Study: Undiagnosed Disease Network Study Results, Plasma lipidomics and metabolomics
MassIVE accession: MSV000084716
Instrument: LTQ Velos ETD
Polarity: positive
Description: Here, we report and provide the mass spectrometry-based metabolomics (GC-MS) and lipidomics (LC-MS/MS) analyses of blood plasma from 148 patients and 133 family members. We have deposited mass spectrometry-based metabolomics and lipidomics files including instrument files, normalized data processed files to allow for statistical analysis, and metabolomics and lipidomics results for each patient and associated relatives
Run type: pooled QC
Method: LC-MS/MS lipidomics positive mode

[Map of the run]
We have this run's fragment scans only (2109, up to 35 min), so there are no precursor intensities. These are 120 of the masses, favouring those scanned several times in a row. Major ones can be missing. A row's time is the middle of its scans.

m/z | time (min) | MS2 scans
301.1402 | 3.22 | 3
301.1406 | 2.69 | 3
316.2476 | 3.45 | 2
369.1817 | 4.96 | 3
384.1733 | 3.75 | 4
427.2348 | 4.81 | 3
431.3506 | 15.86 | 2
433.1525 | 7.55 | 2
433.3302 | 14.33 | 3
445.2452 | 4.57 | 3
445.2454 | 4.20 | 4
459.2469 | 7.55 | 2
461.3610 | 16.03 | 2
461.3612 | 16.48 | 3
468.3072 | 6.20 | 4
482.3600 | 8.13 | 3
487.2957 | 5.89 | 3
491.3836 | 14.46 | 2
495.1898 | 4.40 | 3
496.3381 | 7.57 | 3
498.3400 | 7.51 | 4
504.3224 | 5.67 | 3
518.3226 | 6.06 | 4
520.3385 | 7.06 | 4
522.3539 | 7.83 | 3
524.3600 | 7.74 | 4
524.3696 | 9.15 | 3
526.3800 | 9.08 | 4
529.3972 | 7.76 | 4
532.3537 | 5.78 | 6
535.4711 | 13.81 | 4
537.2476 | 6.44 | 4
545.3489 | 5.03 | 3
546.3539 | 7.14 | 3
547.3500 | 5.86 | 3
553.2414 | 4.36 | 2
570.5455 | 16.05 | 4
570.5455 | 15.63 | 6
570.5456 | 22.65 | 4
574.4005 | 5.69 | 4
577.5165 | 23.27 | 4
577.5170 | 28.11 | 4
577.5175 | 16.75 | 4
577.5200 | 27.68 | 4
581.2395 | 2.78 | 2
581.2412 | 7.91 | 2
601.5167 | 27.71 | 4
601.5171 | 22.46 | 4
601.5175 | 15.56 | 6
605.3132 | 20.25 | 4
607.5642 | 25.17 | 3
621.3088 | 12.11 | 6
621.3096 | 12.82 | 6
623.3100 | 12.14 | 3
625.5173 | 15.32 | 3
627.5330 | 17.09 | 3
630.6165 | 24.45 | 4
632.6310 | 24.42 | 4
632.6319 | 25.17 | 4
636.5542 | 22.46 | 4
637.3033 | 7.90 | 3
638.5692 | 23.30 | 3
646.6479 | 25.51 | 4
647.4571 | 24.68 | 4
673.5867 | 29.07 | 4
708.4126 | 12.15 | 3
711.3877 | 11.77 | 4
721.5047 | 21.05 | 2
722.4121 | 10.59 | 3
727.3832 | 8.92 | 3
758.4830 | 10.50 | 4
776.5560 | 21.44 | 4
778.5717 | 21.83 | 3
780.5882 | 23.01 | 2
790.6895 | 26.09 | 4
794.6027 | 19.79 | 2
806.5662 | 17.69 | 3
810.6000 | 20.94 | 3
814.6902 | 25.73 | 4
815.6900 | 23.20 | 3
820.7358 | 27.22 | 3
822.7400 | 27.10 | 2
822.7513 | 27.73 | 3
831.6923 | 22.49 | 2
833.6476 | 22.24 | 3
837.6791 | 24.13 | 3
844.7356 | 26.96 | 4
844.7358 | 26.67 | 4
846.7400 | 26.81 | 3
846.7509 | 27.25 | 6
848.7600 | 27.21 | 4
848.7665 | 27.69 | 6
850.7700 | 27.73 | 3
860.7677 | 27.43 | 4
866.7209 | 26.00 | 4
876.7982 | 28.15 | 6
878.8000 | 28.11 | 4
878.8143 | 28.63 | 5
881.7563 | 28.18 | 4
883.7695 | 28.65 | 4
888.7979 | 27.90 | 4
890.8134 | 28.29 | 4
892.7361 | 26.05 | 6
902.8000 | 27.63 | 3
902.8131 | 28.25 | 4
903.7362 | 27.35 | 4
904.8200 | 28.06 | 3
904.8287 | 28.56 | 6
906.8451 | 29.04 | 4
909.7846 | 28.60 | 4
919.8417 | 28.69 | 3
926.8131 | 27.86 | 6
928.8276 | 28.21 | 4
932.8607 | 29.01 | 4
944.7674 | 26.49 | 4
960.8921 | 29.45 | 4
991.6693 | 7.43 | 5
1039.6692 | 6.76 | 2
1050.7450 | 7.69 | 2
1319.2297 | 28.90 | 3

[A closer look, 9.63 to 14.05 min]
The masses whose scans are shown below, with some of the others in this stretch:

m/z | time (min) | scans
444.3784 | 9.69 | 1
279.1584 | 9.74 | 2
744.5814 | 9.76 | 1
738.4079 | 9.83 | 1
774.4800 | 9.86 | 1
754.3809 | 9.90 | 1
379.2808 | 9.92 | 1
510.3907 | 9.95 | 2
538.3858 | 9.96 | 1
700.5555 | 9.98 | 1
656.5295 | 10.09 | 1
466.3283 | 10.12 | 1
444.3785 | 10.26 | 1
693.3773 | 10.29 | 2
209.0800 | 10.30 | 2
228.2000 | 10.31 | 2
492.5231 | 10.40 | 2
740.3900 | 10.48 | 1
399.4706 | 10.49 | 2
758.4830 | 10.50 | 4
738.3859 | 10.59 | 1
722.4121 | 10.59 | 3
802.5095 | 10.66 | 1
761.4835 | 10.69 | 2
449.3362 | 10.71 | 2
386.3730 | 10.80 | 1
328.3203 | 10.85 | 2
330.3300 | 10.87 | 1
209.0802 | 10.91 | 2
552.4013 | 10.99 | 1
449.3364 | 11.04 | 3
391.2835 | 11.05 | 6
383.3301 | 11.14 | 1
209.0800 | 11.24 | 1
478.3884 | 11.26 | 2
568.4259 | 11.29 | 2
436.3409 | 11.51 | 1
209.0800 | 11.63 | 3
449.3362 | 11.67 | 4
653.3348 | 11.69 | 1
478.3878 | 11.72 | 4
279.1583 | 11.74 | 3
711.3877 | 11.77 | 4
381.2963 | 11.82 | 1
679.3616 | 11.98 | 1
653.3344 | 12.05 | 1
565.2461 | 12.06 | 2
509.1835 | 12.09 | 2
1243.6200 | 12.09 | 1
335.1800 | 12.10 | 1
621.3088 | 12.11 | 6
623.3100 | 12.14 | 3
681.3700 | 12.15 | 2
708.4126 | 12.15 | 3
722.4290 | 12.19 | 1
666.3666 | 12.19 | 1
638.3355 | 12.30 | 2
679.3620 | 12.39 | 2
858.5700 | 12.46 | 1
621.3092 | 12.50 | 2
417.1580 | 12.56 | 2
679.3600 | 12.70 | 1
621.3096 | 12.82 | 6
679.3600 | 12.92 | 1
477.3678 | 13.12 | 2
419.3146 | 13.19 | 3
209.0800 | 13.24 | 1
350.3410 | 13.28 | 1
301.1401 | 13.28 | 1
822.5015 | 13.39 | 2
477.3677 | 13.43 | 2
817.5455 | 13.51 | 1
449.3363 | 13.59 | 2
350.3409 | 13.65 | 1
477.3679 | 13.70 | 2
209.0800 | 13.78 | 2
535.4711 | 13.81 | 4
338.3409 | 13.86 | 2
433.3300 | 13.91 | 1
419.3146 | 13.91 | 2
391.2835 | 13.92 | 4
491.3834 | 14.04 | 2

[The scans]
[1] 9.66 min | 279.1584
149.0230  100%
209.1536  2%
[M+H]+ of C16H22O4; a weak lead is Dibutyl phthalate, CCCCOC(=O)c1ccccc1C(=O)OCCCC or something close to it. Likely class: Benzene and substituted derivatives.
Annotated peaks: 149.0230 C8H5O3+

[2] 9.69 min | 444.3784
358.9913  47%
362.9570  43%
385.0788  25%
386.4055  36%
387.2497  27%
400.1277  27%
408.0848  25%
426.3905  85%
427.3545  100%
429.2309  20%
Likely siloxane background ion. A better scan would help confirm this.

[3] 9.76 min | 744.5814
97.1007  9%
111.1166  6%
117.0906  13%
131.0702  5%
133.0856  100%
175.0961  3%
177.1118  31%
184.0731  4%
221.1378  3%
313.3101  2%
[M+NH4]+ of C38H78O12; a weak lead is CCCCCCCCCCCCCCCCOCCOCCOCCOCCOCCOCCOCCOCCOCCOCCOCCO or something close to it. Likely class: Organooxygen compounds.
Annotated peaks: 97.1007 C7H13+; 111.1166 C8H15+; 117.0906 C6H13O2+; 131.0702 C6H11O3+; 133.0856 C6H13O3+; 177.1118 C8H17O4+

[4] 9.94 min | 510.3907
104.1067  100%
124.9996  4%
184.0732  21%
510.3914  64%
Likely the lipid LPC O-18:0 (C26H56NO6P, [M+H]+).
Annotated peaks: 104.1067 C5H14NO+; 124.9996 C2H6O4P+; 184.0732 C5H15NO4P+; 510.3914 C26H57NO6P+ (precursor)

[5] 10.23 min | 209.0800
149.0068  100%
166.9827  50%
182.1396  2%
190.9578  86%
The ion is C11H13O4+. A better scan would help confirm this. Some main peaks are unassigned, so the spectrum may be mixed.

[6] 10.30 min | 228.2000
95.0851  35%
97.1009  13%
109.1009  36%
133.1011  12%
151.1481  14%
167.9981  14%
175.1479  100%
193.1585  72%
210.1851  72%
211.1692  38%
Formula: undetermined. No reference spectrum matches.

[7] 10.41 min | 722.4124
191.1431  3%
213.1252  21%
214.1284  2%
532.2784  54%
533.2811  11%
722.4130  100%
[M+Na]+ of C42H57N3O6; best candidate, uncertain: Antioxidant TH-1790, Cc1cc(C(C)(C)C)c(O)c(C)c1Cn1c(=O)n(Cc2c(C)cc(C(C)(C)C)c(O)c2C)c(=O)n(Cc2c(C)cc(C(C)(C)C)c(O)c2C)c1=O. Likely class: Benzene and substituted derivatives.
Annotated peaks: 191.1431 C13H19O+; 213.1252 C13H18NaO+; 722.4130 C42H57N3NaO6+ (precursor)
Candidates for C42H57N3O6 [M+Na]+, with the chance of each: Antioxidant TH-1790, Cc1cc(C(C)(C)C)c(O)c(C)c1Cn1c(=O)n(Cc2c(C)cc(C(C)(C)C)c(O)c2C)c(=O)n(Cc2c(C)cc(C(C)(C)C)c(O)c2C)c1=O, p=56%; CCc1cc(Cn2c(=O)n(Cc3cc(CC)c(O)c(C(C)(C)C)c3)c(=O)n(Cc3cc(CC)c(O)c(C(C)(C)C)c3)c2=O)cc(C(C)(C)C)c1O, p=4%; CC(C)c1cc(Cn2c(=O)n(Cc3cc(C(C)C)c(O)c(C(C)C)c3)c(=O)n(Cc3cc(C(C)C)c(O)c(C(C)C)c3)c2=O)cc(C(C)C)c1O, p=4%; other, p=36%

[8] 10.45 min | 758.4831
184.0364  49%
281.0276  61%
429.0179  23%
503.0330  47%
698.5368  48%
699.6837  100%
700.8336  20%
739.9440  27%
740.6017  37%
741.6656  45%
Tentative composition C44H64N5O6+. Another ion of the same compound would help confirm this.

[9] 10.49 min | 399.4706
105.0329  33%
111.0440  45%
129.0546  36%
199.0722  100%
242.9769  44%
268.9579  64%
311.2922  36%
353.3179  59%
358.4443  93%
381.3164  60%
Fragments with one fitting formula: 129.0546 C6H9O3+, 111.0440 C6H7O2+. Formula: undetermined. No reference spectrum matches.

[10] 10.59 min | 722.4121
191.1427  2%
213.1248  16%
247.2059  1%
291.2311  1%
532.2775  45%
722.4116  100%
[M+Na]+ of C42H57N3O6; best candidate, uncertain: Antioxidant TH-1790, Cc1cc(C(C)(C)C)c(O)c(C)c1Cn1c(=O)n(Cc2c(C)cc(C(C)(C)C)c(O)c2C)c(=O)n(Cc2c(C)cc(C(C)(C)C)c(O)c2C)c1=O. Likely class: Benzene and substituted derivatives.
Annotated peaks: 213.1248 C13H18NaO+; 722.4116 C42H57N3NaO6+ (precursor)
Candidates for C42H57N3O6 [M+Na]+, with the chance of each: Antioxidant TH-1790, Cc1cc(C(C)(C)C)c(O)c(C)c1Cn1c(=O)n(Cc2c(C)cc(C(C)(C)C)c(O)c2C)c(=O)n(Cc2c(C)cc(C(C)(C)C)c(O)c2C)c1=O, p=57%; CCc1cc(Cn2c(=O)n(Cc3cc(CC)c(O)c(C(C)(C)C)c3)c(=O)n(Cc3cc(CC)c(O)c(C(C)(C)C)c3)c2=O)cc(C(C)(C)C)c1O, p=4%; CC(C)c1cc(Cn2c(=O)n(Cc3cc(C(C)C)c(O)c(C(C)C)c3)c(=O)n(Cc3cc(C(C)C)c(O)c(C(C)C)c3)c2=O)cc(C(C)C)c1O, p=4%; other, p=35%

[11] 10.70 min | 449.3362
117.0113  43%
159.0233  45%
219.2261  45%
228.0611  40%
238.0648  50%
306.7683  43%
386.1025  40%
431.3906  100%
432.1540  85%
Tentative composition C26H45N2O4+. A better scan would help confirm this.

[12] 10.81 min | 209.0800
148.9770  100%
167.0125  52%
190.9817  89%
Tentative composition C11H13O4+. Some main peaks are unassigned, so the spectrum may be mixed.

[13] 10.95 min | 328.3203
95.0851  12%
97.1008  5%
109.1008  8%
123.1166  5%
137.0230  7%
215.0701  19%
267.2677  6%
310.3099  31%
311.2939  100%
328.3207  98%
[M+H]+ of C20H41NO2; a weak lead is NAE 18:0, CCCCCCCCCCCCCCCCCC(=O)NCCO or something close to it. Likely class: Organonitrogen compounds.
Annotated peaks: 95.0851 C7H11+; 97.1008 C7H13+; 109.1008 C8H13+; 123.1166 C9H15+; 267.2677 C18H35O+ (C2H7NO lost); 310.3099 C20H40NO+ (H2O lost); 311.2939 C20H39O2+ (NH3 lost); 328.3207 C20H42NO2+ (precursor)

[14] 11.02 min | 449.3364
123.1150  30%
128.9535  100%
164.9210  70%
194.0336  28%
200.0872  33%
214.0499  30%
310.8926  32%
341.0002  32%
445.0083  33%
Tentative composition C26H45N2O4+. A better scan would help confirm this.

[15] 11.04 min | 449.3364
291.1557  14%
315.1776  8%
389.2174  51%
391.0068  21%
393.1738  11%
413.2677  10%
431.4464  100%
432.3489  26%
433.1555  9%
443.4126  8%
Tentative composition C26H45N2O4+. A better scan would help confirm this. Some main peaks are unassigned, so the spectrum may be mixed.

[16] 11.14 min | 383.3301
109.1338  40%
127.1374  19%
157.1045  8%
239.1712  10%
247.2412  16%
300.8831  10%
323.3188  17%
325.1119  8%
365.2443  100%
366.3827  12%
Tentative composition C27H43O+. A better scan would help confirm this.

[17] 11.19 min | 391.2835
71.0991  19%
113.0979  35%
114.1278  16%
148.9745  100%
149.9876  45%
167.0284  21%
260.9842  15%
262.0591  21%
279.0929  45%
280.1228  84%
Tentative composition C24H39O4+. A better scan would help confirm this. Some main peaks are unassigned, so the spectrum may be mixed.

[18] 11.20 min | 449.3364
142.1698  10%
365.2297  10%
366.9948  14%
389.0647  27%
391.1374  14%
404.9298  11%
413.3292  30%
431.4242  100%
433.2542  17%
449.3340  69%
Tentative composition C26H45N2O4+. A better scan would help confirm this. Some main peaks are unassigned, so the spectrum may be mixed.

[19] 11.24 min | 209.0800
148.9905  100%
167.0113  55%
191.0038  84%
The ion is C11H13O4+. A better scan would help confirm this. Some main peaks are unassigned, so the spectrum may be mixed.

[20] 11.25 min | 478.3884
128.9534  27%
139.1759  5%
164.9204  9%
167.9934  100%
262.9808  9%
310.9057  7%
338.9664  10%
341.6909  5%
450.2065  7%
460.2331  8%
Tentative composition C29H52NO4+. A better scan would help confirm this. Some main peaks are unassigned, so the spectrum may be mixed.

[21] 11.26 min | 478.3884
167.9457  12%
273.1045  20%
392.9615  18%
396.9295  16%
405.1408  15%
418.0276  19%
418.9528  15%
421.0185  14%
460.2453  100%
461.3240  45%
Tentative composition C29H52NO4+. A better scan would help confirm this. Some main peaks are unassigned, so the spectrum may be mixed.

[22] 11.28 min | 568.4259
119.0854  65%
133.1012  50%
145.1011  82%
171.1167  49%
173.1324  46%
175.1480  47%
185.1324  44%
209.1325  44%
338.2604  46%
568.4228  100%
Fragments with one fitting formula: 173.1324 C13H17+, 171.1167 C13H15+, 145.1011 C11H13+, 133.1012 C10H13+, 119.0854 C9H11+. Formula candidates: C36H59NO2P+, score 0.21. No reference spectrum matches.

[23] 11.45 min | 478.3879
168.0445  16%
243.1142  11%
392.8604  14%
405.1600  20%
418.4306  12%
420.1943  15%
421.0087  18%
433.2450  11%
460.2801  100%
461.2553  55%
Tentative composition C29H52NO4+. A better scan would help confirm this. Some main peaks are unassigned, so the spectrum may be mixed.

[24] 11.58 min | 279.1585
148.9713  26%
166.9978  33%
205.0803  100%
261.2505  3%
The ion is C16H23O4+. A better scan would help confirm this. Some main peaks are unassigned, so the spectrum may be mixed.

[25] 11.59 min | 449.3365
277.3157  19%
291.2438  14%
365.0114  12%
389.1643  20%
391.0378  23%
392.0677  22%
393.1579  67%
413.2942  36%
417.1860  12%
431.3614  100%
Tentative composition C26H45N2O4+. A better scan would help confirm this. Some main peaks are unassigned, so the spectrum may be mixed.

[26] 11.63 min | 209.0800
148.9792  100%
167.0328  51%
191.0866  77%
Tentative composition C11H13O4+. Some main peaks are unassigned, so the spectrum may be mixed.

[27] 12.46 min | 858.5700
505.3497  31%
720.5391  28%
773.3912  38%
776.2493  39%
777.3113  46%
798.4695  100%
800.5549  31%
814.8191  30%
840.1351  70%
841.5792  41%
Tentative composition C49H80NO11+. Some main peaks are unassigned, so the spectrum may be mixed.

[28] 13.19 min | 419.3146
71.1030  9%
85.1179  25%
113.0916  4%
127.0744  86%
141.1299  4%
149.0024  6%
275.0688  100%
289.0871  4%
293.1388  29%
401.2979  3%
The ion is C26H43O4+. A better scan would help confirm this. Some main peaks are unassigned, so the spectrum may be mixed.

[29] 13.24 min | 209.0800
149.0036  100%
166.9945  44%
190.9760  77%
The ion is C11H13O4+. A better scan would help confirm this. Some main peaks are unassigned, so the spectrum may be mixed.

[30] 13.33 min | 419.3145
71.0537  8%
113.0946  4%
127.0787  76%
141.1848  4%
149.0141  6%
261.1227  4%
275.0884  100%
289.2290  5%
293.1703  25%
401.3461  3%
The ion is C26H43O4+. A better scan would help confirm this. Some main peaks are unassigned, so the spectrum may be mixed.

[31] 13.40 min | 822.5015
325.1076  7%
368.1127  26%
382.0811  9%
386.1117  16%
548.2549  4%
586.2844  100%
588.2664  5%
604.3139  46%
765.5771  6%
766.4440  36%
Tentative composition C48H69N3NaO7+. A better scan would help confirm this.

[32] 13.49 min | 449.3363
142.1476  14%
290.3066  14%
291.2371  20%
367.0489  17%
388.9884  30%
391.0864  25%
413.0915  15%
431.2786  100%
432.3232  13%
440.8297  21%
Tentative composition C26H45N2O4+. A better scan would help confirm this. Some main peaks are unassigned, so the spectrum may be mixed.

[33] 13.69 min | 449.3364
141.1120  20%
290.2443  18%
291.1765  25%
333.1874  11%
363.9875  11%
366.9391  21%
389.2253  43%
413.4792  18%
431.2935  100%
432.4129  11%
Tentative composition C26H45N2O4+. A better scan would help confirm this. Some main peaks are unassigned, so the spectrum may be mixed.

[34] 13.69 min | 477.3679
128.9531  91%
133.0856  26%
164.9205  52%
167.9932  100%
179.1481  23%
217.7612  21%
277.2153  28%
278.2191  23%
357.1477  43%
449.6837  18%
Fragments with one fitting formula: 133.0856 C6H13O3+. Commonly read as 133.0856 (polyethylene glycol unit), though other structures fit. Formula: undetermined. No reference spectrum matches.

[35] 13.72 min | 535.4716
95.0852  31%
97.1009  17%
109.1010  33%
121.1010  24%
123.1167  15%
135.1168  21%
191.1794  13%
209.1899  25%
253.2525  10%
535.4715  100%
Tentative composition C34H63O4+.
Annotated peaks: 95.0852 C7H11+; 97.1009 C7H13+; 109.1010 C8H13+; 121.1010 C9H13+; 123.1167 C9H15+; 135.1168 C10H15+; 191.1794 C14H23+; 209.1899 C14H25O+; 253.2525 C17H33O+; 535.4715 C34H63O4+ (precursor)

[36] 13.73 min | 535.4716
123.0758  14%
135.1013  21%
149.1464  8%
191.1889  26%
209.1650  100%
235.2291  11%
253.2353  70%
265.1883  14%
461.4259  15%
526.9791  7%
The ion is C34H63O4+. A better scan would help confirm this.

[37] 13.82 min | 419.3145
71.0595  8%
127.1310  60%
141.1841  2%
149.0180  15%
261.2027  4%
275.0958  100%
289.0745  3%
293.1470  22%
The ion is C26H43O4+. A better scan would help confirm this. Some main peaks are unassigned, so the spectrum may be mixed.

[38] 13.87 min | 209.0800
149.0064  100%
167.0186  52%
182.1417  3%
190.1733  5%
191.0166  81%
The ion is C11H13O4+. A better scan would help confirm this. Some main peaks are unassigned, so the spectrum may be mixed.

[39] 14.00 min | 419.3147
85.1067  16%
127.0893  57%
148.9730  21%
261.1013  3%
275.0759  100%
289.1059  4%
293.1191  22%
The ion is C26H43O4+. A better scan would help confirm this. Some main peaks are unassigned, so the spectrum may be mixed.

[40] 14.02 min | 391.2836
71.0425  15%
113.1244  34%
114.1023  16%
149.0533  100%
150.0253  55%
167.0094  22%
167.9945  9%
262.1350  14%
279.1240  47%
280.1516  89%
Tentative composition C24H39O4+. A better scan would help confirm this. Some main peaks are unassigned, so the spectrum may be mixed.

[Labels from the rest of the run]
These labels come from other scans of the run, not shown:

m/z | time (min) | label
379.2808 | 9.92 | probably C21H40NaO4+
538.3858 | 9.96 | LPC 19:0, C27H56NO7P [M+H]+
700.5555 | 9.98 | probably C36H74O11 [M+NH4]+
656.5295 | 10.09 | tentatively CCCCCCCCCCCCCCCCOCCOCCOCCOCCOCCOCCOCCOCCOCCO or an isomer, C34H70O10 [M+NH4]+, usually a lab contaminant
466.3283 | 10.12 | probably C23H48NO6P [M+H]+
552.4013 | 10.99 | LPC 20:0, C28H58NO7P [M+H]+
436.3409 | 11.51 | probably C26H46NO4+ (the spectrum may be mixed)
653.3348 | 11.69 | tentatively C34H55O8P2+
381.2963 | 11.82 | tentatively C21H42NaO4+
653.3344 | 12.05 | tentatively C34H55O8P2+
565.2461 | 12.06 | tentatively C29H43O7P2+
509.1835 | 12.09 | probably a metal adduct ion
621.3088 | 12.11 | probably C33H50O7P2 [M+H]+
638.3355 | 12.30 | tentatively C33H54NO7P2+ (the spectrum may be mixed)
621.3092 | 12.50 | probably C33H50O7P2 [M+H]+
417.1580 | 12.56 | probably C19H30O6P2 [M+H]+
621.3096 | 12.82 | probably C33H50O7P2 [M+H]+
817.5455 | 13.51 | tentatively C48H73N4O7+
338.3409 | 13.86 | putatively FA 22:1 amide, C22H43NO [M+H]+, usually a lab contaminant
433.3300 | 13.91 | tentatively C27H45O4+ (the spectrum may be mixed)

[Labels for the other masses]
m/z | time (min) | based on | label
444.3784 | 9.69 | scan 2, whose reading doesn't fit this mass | unknown
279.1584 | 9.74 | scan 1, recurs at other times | tentatively Dibutyl phthalate or an isomer, C16H22O4 [M+H]+, usually a lab contaminant (perhaps background, or a peak's tail)
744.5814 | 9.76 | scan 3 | tentatively CCCCCCCCCCCCCCCCOCCOCCOCCOCCOCCOCCOCCOCCOCCOCCOCCO or an isomer, C38H78O12 [M+NH4]+, usually a lab contaminant
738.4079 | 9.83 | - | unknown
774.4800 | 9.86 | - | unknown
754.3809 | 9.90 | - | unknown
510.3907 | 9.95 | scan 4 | likely LPC O-18:0, C26H56NO6P [M+H]+
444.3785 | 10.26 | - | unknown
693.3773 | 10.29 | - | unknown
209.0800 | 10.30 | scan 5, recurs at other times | probably C11H13O4+ (the spectrum may be mixed) (perhaps background, or a peak's tail)
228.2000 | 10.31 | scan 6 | unknown
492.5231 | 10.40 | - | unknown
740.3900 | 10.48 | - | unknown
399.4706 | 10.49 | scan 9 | unknown
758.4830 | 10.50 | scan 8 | tentatively C44H64N5O6+
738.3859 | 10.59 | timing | probably [M+K]+ of the molecule that gives 722.4121 (tentatively Antioxidant TH-1790), usually a lab contaminant
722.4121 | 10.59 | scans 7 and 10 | tentatively Antioxidant TH-1790, C42H57N3O6 [M+Na]+, usually a lab contaminant
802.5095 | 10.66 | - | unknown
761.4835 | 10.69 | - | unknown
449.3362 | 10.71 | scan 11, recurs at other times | tentatively C26H45N2O4+ (perhaps background, or a peak's tail)
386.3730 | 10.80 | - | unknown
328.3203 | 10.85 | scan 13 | tentatively NAE 18:0 or an isomer, C20H41NO2 [M+H]+
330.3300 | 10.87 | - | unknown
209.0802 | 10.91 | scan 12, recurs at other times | tentatively C11H13O4+ (the spectrum may be mixed) (perhaps background, or a peak's tail)
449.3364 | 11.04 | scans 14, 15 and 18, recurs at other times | tentatively C26H45N2O4+ (perhaps background, or a peak's tail)
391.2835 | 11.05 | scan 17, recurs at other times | tentatively C24H39O4+ (the spectrum may be mixed) (perhaps background, or a peak's tail)
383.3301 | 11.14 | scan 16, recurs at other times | tentatively C27H43O+ (perhaps background, or a peak's tail)
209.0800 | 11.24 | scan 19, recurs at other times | probably C11H13O4+ (the spectrum may be mixed) (perhaps background, or a peak's tail)
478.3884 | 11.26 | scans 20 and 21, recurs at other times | tentatively C29H52NO4+ (the spectrum may be mixed) (perhaps background, or a peak's tail)
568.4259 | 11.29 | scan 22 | unknown
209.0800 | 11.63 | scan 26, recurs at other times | tentatively C11H13O4+ (the spectrum may be mixed) (perhaps background, or a peak's tail)
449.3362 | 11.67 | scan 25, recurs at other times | tentatively C26H45N2O4+ (the spectrum may be mixed) (perhaps background, or a peak's tail)
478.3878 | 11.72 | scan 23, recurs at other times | tentatively C29H52NO4+ (the spectrum may be mixed) (perhaps background, or a peak's tail)
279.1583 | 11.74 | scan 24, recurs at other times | probably C16H23O4+ (the spectrum may be mixed) (perhaps background, or a peak's tail)
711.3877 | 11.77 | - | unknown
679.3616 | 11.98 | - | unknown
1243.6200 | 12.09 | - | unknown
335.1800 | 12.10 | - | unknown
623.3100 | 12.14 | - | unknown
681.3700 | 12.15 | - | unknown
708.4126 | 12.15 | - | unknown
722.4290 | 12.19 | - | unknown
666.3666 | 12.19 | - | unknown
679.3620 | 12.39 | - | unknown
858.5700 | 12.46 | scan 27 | tentatively C49H80NO11+ (the spectrum may be mixed)
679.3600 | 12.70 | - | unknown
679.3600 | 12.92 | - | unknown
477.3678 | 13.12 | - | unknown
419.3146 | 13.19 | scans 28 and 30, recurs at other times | probably C26H43O4+ (the spectrum may be mixed) (perhaps background, or a peak's tail)
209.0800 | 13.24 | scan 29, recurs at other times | probably C11H13O4+ (the spectrum may be mixed) (perhaps background, or a peak's tail)
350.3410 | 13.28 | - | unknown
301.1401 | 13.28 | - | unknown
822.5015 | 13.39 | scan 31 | tentatively C48H69N3NaO7+
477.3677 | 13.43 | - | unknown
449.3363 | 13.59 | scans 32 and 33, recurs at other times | tentatively C26H45N2O4+ (the spectrum may be mixed) (perhaps background, or a peak's tail)
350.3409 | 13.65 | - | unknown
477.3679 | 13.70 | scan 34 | unknown
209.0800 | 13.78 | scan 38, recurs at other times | probably C11H13O4+ (the spectrum may be mixed) (perhaps background, or a peak's tail)
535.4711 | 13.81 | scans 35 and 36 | tentatively C34H63O4+
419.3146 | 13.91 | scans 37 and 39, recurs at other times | probably C26H43O4+ (the spectrum may be mixed) (perhaps background, or a peak's tail)
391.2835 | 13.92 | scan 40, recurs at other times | tentatively C24H39O4+ (the spectrum may be mixed) (perhaps background, or a peak's tail)
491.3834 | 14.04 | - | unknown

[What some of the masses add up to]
- At 10.59 min, 2 masses probably come from one molecule, tentatively Antioxidant TH-1790 (C42H57N3O6), usually a lab contaminant: 722.4121 [M+Na]+ and 738.3859 [M+K]+.